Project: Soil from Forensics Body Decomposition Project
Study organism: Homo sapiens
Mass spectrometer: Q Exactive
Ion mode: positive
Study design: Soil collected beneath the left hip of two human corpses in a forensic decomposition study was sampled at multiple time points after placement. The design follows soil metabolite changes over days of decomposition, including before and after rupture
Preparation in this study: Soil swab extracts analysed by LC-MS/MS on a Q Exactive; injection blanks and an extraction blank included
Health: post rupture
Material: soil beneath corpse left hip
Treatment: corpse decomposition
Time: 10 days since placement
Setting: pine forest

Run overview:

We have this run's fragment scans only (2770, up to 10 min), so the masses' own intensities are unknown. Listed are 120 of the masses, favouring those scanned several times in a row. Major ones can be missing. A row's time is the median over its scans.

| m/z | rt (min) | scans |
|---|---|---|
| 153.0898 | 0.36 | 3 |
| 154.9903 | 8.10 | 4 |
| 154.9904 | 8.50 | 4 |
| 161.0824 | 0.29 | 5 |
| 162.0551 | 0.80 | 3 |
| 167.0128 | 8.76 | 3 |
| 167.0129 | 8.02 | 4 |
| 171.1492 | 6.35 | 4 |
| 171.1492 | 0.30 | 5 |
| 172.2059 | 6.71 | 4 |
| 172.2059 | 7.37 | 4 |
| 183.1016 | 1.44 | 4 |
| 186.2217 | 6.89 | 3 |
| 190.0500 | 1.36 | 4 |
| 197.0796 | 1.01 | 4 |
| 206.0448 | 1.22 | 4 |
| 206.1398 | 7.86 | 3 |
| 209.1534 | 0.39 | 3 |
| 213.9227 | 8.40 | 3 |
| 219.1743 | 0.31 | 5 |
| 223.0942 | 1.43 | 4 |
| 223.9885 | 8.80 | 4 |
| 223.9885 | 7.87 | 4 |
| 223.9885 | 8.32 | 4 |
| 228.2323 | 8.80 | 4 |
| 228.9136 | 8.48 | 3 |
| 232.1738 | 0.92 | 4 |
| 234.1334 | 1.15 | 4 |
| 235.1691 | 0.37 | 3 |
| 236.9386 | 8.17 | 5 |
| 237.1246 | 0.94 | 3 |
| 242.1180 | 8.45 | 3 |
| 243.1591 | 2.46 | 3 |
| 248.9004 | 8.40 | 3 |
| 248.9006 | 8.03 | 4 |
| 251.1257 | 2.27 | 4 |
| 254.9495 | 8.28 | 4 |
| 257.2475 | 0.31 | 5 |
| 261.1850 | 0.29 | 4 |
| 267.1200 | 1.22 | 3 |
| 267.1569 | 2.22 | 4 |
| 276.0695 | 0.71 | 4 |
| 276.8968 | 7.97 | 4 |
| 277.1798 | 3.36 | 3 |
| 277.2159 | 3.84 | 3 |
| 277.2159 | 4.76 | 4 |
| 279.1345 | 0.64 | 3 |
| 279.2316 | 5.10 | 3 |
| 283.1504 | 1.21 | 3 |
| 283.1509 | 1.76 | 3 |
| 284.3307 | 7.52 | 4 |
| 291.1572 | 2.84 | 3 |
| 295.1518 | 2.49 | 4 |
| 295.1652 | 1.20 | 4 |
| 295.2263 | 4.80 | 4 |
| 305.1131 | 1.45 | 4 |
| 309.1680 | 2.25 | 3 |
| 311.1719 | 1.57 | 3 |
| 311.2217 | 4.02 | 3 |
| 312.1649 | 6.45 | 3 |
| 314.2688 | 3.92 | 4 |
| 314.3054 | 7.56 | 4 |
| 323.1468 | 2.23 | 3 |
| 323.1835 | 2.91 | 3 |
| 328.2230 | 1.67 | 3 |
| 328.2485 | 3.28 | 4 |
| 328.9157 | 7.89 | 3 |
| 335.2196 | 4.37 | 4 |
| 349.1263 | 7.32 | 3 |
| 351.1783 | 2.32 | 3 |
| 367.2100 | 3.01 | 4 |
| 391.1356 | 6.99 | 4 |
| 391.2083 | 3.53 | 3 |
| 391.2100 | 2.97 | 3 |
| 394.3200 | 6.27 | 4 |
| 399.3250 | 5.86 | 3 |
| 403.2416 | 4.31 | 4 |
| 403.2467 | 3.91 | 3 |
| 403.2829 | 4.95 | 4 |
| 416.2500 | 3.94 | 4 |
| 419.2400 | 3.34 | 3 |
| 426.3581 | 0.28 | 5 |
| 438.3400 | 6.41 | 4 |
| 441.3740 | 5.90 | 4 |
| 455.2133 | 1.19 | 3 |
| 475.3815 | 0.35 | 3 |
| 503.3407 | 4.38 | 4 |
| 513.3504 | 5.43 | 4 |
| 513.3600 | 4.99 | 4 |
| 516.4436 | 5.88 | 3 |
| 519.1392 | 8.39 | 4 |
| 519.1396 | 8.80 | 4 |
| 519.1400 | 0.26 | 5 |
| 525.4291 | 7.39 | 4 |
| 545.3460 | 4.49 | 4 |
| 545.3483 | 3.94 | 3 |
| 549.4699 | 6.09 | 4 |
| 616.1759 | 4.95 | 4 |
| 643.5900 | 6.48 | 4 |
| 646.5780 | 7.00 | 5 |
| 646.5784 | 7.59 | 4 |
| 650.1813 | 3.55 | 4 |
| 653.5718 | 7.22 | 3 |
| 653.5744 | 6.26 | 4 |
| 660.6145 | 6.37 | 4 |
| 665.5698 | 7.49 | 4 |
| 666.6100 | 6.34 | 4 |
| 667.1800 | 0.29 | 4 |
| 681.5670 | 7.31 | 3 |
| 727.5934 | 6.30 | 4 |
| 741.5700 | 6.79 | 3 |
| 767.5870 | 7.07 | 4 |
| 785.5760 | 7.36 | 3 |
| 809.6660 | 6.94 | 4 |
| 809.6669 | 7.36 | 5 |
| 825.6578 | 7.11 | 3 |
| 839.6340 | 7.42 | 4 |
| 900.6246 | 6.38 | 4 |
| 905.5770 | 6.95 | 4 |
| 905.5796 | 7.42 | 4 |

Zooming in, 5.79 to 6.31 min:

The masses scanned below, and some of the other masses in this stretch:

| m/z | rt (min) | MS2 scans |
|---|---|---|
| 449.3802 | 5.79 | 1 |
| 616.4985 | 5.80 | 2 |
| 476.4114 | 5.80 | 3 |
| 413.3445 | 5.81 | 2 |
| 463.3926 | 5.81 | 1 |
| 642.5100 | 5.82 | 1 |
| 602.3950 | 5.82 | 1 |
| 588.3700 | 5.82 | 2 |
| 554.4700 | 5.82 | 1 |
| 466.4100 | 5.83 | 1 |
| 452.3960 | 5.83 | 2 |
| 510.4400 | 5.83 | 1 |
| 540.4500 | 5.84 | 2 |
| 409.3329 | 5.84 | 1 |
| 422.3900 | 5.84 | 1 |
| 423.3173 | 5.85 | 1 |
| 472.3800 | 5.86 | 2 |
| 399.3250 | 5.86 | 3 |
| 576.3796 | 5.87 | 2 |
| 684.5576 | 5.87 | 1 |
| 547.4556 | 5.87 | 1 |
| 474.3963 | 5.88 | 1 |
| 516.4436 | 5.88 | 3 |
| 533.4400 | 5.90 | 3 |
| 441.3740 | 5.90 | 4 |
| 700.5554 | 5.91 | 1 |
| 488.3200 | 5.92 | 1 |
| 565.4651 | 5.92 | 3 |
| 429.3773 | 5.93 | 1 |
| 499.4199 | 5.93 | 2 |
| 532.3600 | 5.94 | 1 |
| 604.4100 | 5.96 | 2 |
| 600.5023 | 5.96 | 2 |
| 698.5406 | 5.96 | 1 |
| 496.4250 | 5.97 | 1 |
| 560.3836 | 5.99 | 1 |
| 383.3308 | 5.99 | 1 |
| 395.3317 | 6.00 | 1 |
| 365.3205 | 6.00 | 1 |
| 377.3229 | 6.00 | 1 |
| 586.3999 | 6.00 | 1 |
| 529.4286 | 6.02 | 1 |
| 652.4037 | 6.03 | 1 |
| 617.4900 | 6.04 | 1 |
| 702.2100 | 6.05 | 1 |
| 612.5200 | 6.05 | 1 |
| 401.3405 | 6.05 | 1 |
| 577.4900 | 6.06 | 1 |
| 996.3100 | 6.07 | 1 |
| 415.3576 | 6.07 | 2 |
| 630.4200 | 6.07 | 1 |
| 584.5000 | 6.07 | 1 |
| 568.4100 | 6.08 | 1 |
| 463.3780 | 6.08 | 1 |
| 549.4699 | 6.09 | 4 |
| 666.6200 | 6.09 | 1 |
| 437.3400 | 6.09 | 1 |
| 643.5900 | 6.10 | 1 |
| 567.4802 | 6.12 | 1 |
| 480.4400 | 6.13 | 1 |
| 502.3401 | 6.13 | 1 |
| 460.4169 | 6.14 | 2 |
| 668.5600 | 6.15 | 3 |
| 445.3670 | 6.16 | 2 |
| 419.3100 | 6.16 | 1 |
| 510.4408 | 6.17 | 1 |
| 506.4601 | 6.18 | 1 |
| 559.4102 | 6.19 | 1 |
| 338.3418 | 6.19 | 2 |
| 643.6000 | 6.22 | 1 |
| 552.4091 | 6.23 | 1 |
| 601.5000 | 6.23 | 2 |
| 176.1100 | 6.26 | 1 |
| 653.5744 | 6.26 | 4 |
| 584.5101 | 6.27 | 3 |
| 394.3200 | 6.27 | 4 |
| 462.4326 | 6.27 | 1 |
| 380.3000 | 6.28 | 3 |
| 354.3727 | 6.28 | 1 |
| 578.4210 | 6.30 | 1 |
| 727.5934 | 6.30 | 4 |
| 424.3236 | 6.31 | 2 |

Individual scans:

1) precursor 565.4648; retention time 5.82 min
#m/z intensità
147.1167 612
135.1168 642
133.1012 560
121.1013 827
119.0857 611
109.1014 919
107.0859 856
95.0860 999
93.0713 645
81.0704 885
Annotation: Best ion formula, uncertain: C38H61O3+. The call may need more than this one scan. (p = 0.53).
Annotated peaks: 119.0857 C9H11+; 109.1014 C8H13+; 107.0859 C8H11+; 95.0860 C7H11+; 81.0704 C6H9+

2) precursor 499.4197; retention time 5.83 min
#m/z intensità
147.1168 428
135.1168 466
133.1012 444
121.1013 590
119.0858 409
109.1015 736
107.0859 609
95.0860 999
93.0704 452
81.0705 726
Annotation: Tentative formulas, best first: C27H55N4O4+ 0.11. Small ions: 119.0858 C9H11+, 109.1015 C8H13+, 107.0859 C8H11+, 95.0860 C7H11+, 93.0704 C7H9+, 81.0705 C6H9+.

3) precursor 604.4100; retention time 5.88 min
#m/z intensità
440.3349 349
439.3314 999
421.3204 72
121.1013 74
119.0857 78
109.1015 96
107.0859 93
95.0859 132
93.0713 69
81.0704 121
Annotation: Small ions: 119.0857 C9H11+, 109.1015 C8H13+, 107.0859 C8H11+, 95.0859 C7H11+, 81.0704 C6H9+.

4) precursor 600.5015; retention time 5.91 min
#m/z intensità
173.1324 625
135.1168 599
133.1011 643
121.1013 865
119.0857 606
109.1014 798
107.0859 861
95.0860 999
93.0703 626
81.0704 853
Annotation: Tentative formulas, best first: C38H66NO4+ 0.15. Small ions: 173.1324 C13H17+, 119.0857 C9H11+, 109.1014 C8H13+, 107.0859 C8H11+, 95.0860 C7H11+, 93.0703 C7H9+, 81.0704 C6H9+.

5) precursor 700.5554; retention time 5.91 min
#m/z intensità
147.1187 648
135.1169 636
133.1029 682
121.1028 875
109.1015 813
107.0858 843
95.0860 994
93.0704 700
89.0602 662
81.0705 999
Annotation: Small ions: 109.1015 C8H13+, 107.0858 C8H11+, 95.0860 C7H11+, 93.0704 C7H9+, 89.0602 C4H9O2+, 81.0705 C6H9+. Often a marker: 89.0602 (polyethylene glycol unit); isomers are possible.

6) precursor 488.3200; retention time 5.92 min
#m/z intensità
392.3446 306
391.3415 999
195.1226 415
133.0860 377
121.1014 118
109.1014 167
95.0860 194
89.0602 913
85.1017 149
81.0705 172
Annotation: Small ions: 109.1014 C8H13+, 95.0860 C7H11+, 89.0602 C4H9O2+, 85.1017 C6H13+, 81.0705 C6H9+. Often a marker: 89.0602 (polyethylene glycol unit); isomers are possible.

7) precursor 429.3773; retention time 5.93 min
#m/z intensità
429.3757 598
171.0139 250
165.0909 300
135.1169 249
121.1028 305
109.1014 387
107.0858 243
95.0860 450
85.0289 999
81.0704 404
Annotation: Small ions: 109.1014 C8H13+, 107.0858 C8H11+, 95.0860 C7H11+, 85.0289 C4H5O2+, 81.0704 C6H9+.

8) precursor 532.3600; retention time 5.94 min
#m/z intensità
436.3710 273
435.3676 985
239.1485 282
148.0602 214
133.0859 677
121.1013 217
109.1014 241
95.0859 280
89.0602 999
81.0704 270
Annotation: Small ions: 109.1014 C8H13+, 95.0859 C7H11+, 89.0602 C4H9O2+, 81.0704 C6H9+. Often a marker: 89.0602 (polyethylene glycol unit); isomers are possible.

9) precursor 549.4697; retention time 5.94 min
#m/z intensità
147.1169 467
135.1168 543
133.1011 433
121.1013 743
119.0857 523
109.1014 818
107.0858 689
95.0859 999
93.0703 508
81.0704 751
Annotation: Tentative formulas, best first: C35H65O2S+ 0.56; C38H61O2+ 0.43. If C35H65O2S+: fragment formulas: 119.0857 C9H11+, 109.1014 C8H13+, 107.0858 C8H11+, 95.0859 C7H11+, 93.0703 C7H9+, 81.0704 C6H9+.

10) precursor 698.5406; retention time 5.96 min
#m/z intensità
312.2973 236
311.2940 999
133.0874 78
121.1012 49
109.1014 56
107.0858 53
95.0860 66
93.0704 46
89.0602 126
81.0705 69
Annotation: Likely formula C36H72O11 ([M+NH4]+, ion C36H76NO11+). (p = 0.92). Likely class: Fatty Acyls.
Chance of each structure for C36H72O11 [M+NH4]+: CCCCCCCCCCCCCCCCCC(=O)OCCOCCOCCOCCOCCOCCOCCOCCOCCO 0.48; none of these 0.52
Annotated peaks: 311.2940 C20H39O2+; 109.1014 C8H13+; 107.0858 C8H11+; 95.0860 C7H11+; 93.0704 C7H9+; 89.0602 C4H9O2+; 81.0705 C6H9+

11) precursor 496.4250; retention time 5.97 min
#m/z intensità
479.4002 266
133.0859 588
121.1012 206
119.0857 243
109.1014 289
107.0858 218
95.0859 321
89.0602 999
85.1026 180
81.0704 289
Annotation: Losses from the precursor: NH3 to 479.4002. Small ions: 119.0857 C9H11+, 109.1014 C8H13+, 107.0858 C8H11+, 95.0859 C7H11+, 89.0602 C4H9O2+, 81.0704 C6H9+. Often a marker: 89.0602 (polyethylene glycol unit); isomers are possible.

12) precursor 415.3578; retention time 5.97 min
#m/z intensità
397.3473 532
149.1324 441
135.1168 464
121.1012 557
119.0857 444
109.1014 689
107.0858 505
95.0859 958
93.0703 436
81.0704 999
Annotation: The ion is C28H47O2+. (p = 1.00).
Annotated peaks: 397.3473 C28H45O+; 149.1324 C11H17+; 119.0857 C9H11+; 109.1014 C8H13+; 107.0858 C8H11+; 95.0859 C7H11+; 93.0703 C7H9+; 81.0704 C6H9+

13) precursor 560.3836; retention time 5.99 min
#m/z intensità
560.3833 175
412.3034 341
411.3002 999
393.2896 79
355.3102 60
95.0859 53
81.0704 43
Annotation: Tentative formulas, best first: C35H50N3O3+ 0.09. Small ions: 95.0859 C7H11+.

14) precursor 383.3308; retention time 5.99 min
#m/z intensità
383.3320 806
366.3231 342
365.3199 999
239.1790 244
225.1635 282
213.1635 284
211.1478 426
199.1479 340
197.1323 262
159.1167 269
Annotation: The ion is C27H43O+. (p = 1.00). Likely class: Steroids and steroid derivatives.
Annotated peaks: 383.3320 precursor; 365.3199 C27H41+; 239.1790 C18H23+; 225.1635 C17H21+; 213.1635 C16H21+; 211.1478 C16H19+; 199.1479 C15H19+; 197.1323 C15H17+

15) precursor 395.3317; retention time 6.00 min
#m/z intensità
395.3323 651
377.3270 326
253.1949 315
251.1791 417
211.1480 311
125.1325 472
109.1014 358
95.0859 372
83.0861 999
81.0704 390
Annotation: The ion is C28H43O+. (p = 1.00). Likely class: Steroids and steroid derivatives.
Annotated peaks: 395.3323 precursor; 253.1949 C19H25+; 251.1791 C19H23+; 211.1480 C16H19+; 125.1325 C9H17+; 109.1014 C8H13+; 95.0859 C7H11+; 83.0861 C6H11+; 81.0704 C6H9+

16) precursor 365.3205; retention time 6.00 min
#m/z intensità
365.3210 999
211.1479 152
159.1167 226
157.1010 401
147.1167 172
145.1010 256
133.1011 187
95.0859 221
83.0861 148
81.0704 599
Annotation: Likely formula C27H44O2 ([M+H-2H2O]+, ion C27H41+). (p = 0.79). Likely class: Steroids and steroid derivatives.
Annotated peaks: 365.3210 precursor; 211.1479 C16H19+; 157.1010 C12H13+; 95.0859 C7H11+; 83.0861 C6H11+; 81.0704 C6H9+

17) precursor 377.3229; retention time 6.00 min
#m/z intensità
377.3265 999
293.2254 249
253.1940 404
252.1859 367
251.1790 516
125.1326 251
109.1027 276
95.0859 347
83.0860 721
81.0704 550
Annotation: Small ions: 125.1326 C9H17+, 95.0859 C7H11+, 83.0860 C6H11+, 81.0704 C6H9+.

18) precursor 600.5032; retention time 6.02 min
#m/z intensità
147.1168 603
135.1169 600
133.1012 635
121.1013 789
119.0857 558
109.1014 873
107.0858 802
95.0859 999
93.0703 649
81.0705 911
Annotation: Small ions: 119.0857 C9H11+, 109.1014 C8H13+, 107.0858 C8H11+, 95.0859 C7H11+, 93.0703 C7H9+, 81.0705 C6H9+.

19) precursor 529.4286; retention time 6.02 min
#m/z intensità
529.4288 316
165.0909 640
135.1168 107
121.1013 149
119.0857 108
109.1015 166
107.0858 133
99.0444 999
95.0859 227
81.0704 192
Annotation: Best ion formula, uncertain: C30H58NO6+.

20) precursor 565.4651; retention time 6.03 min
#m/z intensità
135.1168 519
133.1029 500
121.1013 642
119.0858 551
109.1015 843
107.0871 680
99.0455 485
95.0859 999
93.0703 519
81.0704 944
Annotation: Best ion formula, uncertain: C38H61O3+. The call may need more than this one scan. (p = 0.61).
Annotated peaks: 119.0858 C9H11+; 109.1015 C8H13+; 95.0859 C7H11+; 93.0703 C7H9+; 81.0704 C6H9+

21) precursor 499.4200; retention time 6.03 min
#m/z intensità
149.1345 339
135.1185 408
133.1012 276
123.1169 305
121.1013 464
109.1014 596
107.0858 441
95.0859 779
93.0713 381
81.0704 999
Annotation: Tentative formulas, best first: C27H55N4O4+ 0.11. Small ions: 123.1169 C9H15+, 109.1014 C8H13+, 107.0858 C8H11+, 95.0859 C7H11+, 81.0704 C6H9+.

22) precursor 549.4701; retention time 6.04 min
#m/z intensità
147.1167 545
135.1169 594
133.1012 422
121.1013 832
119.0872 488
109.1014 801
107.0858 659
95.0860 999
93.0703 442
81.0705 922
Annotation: Tentative formulas, best first: C35H65O2S+ 0.71. If C35H65O2S+: fragment formulas: 109.1014 C8H13+, 107.0858 C8H11+, 95.0860 C7H11+, 93.0703 C7H9+, 81.0705 C6H9+.

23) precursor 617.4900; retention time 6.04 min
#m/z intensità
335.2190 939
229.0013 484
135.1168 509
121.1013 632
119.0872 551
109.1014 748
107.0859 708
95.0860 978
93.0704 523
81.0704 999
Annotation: Small ions: 109.1014 C8H13+, 107.0859 C8H11+, 95.0860 C7H11+, 93.0704 C7H9+, 81.0704 C6H9+.

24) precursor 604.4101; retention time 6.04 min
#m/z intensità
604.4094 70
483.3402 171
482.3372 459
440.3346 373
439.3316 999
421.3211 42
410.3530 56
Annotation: Tentative formulas, best first: C37H54N3O4+ 0.44.

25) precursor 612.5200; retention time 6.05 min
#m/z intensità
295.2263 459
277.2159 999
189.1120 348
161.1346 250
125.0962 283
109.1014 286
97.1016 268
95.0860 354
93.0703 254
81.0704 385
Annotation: Likely formula C36H66O6 ([M+NH4]+, ion C36H70NO6+). (p = 0.93).
Annotated peaks: 295.2263 C18H31O3+; 277.2159 C18H29O2+; 189.1120 C9H17O4+; 125.0962 C8H13O+; 109.1014 C8H13+; 97.1016 C7H13+; 95.0860 C7H11+; 93.0703 C7H9+; 81.0704 C6H9+

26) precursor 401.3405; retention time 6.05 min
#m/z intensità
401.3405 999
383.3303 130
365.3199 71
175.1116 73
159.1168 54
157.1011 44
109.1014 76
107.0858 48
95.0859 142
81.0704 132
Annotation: Elutes with scan 16, and together they fit one molecule, C27H44O2, as [M+H-2H2O]+ there and [M+H]+ here. C27H44O2, seen as [M+H]+. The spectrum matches 7-Oxocholesterol, CC(C)CCCC(C)C1CCC2C3C(=O)C=C4CC(O)CCC4(C)C3CCC12C (MSI level 2). The spectrum does not separate it from Calcidiol (C=C1CCC(O)CC1=CC=C1CCCC2(C)C1CCC2C(C)CCCC(C)(C)O). Compound class: Lipids and lipid-like molecules / Steroids and steroid derivatives.
Annotated peaks: 401.3405 precursor; 383.3303 C27H43O+; 365.3199 C27H41+; 175.1116 C12H15O+; 157.1011 C12H13+; 109.1014 C8H13+; 107.0858 C8H11+; 95.0859 C7H11+; 81.0704 C6H9+

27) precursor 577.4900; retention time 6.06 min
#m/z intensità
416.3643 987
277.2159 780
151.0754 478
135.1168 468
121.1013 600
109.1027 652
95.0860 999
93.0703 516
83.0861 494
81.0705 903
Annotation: Small ions: 95.0860 C7H11+, 93.0703 C7H9+, 83.0861 C6H11+, 81.0705 C6H9+.

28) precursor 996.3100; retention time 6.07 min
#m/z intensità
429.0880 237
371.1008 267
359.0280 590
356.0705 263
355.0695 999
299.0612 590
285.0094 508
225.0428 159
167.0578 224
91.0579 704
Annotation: Reads as siloxane background ion. (p = 0.95)

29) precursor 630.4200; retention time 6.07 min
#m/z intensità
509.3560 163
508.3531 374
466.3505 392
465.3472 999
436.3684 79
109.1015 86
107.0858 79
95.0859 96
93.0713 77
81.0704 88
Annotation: Small ions: 109.1015 C8H13+, 107.0858 C8H11+, 95.0859 C7H11+, 81.0704 C6H9+.

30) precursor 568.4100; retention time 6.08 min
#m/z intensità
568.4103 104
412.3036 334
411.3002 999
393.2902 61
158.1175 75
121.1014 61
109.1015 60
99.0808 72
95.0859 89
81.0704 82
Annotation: Small ions: 109.1015 C8H13+, 95.0859 C7H11+, 81.0704 C6H9+.

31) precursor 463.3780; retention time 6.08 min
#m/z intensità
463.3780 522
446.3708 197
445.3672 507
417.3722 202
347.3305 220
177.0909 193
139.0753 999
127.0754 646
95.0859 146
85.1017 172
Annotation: The ion is C29H51O4+. (p = 0.99).
Annotated peaks: 463.3780 precursor; 445.3672 C29H49O3+; 417.3722 C28H49O2+; 347.3305 C24H43O+; 177.0909 C11H13O2+; 139.0753 C8H11O2+; 127.0754 C7H11O2+; 95.0859 C7H11+; 85.1017 C6H13+

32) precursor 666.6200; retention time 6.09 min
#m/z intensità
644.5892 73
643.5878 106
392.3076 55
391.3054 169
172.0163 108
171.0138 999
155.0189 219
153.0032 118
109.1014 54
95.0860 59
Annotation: Small ions: 109.1014 C8H13+, 95.0860 C7H11+.

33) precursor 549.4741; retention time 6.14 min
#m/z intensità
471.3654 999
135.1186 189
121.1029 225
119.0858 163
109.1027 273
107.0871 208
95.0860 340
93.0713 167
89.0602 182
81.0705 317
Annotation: Small ions: 119.0858 C9H11+, 95.0860 C7H11+, 89.0602 C4H9O2+, 81.0705 C6H9+. Often a marker: 89.0602 (polyethylene glycol unit); isomers are possible.

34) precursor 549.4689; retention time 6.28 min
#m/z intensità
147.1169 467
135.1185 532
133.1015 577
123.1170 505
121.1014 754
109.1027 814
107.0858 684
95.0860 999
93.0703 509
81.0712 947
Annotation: Small ions: 123.1170 C9H15+, 107.0858 C8H11+, 95.0860 C7H11+, 93.0703 C7H9+.

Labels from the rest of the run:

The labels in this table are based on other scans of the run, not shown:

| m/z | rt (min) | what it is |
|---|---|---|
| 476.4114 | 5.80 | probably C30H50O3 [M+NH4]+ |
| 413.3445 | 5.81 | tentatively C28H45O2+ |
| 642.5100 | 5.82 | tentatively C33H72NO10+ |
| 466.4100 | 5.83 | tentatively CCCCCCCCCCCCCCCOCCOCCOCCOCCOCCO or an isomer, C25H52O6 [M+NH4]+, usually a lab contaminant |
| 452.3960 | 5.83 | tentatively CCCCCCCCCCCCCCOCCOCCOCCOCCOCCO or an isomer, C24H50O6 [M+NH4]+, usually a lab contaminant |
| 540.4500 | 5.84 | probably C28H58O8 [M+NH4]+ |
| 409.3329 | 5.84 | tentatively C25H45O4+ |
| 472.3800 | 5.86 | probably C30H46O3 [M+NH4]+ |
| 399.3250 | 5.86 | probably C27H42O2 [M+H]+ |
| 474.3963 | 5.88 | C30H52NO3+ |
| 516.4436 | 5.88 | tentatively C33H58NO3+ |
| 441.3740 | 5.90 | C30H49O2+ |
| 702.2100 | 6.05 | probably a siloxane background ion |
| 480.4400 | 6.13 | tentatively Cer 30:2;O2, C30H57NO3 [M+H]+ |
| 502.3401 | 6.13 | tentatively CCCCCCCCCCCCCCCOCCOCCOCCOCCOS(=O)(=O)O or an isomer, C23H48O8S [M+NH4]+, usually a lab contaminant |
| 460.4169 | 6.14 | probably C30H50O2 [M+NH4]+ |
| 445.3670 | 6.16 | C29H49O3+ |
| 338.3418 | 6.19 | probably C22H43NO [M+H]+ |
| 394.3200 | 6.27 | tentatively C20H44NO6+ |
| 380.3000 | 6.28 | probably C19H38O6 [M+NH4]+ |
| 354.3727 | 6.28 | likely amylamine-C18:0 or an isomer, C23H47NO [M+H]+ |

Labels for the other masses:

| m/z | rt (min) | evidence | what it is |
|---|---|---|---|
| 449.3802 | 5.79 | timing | probably [M+H]+ of the molecule that gives 466.4100 (tentatively CCCCCCCCCCCCCCCOCCOCCOCCOCCOCCO or an isomer), usually a lab contaminant |
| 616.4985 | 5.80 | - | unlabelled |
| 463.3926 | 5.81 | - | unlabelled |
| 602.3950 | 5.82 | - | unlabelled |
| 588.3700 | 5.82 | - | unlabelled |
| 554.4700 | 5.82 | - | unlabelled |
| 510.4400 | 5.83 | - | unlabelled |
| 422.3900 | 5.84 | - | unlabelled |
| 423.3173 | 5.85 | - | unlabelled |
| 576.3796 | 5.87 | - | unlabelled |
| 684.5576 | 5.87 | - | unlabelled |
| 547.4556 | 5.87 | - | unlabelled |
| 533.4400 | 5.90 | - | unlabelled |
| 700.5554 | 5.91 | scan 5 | unlabelled |
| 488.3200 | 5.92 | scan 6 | unlabelled |
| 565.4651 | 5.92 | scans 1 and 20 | tentatively C38H61O3+ |
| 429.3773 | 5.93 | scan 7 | unlabelled |
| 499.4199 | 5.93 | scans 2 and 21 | unlabelled |
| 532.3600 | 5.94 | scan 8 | unlabelled |
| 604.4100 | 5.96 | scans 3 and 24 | unlabelled |
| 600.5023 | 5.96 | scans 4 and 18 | unlabelled |
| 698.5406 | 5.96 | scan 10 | probably C36H72O11 [M+NH4]+ |
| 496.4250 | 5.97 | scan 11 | unlabelled |
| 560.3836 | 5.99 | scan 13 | unlabelled |
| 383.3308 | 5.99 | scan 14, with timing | probably [M+H-H2O]+ of the molecule that gives 401.3405 (putatively 7-Oxocholesterol or an isomer) |
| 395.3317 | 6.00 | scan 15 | C28H43O+ |
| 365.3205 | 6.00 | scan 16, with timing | probably [M+H-2H2O]+ of the molecule that gives 401.3405 (putatively 7-Oxocholesterol or an isomer) |
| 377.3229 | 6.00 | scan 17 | unlabelled |
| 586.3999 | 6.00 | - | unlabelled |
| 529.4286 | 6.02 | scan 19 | perhaps an isotope peak of C30H58NO6+ |
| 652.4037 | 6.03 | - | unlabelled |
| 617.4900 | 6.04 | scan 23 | unlabelled |
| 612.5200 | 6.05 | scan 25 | probably C36H66O6 [M+NH4]+ |
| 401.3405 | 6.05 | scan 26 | putatively 7-Oxocholesterol or an isomer, C27H44O2 [M+H]+ |
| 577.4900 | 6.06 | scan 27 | unlabelled |
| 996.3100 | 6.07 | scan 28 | probably a siloxane background ion |
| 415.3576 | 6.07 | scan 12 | C28H47O2+ |
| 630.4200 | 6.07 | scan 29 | unlabelled |
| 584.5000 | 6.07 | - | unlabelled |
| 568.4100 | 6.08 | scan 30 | unlabelled |
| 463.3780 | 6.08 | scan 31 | C29H51O4+ |
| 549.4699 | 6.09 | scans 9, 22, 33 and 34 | unlabelled |
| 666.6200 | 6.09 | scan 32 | unlabelled |
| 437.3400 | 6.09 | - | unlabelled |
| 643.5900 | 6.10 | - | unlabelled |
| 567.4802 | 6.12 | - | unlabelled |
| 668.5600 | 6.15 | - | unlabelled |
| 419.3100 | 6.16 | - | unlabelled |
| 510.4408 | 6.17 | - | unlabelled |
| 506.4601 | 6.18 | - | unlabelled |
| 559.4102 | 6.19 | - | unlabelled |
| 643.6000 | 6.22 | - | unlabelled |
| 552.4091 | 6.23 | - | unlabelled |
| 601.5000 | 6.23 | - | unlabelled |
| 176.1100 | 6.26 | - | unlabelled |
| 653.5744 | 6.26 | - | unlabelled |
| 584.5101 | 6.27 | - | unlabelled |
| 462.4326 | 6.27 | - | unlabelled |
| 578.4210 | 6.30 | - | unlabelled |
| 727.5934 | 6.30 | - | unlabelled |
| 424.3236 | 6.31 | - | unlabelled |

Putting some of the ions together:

- At 5.83 min, 2 masses probably come from one molecule, tentatively CCCCCCCCCCCCCCCOCCOCCOCCOCCOCCO or an isomer (C25H52O6), usually a lab contaminant: 466.4100 [M+NH4]+ and 449.3802 [M+H]+.
- At 6.05 min, 3 masses probably come from one molecule, putatively 7-Oxocholesterol or an isomer (C27H44O2): 401.3405 [M+H]+, 383.3308 [M+H-H2O]+ and 365.3205 [M+H-2H2O]+.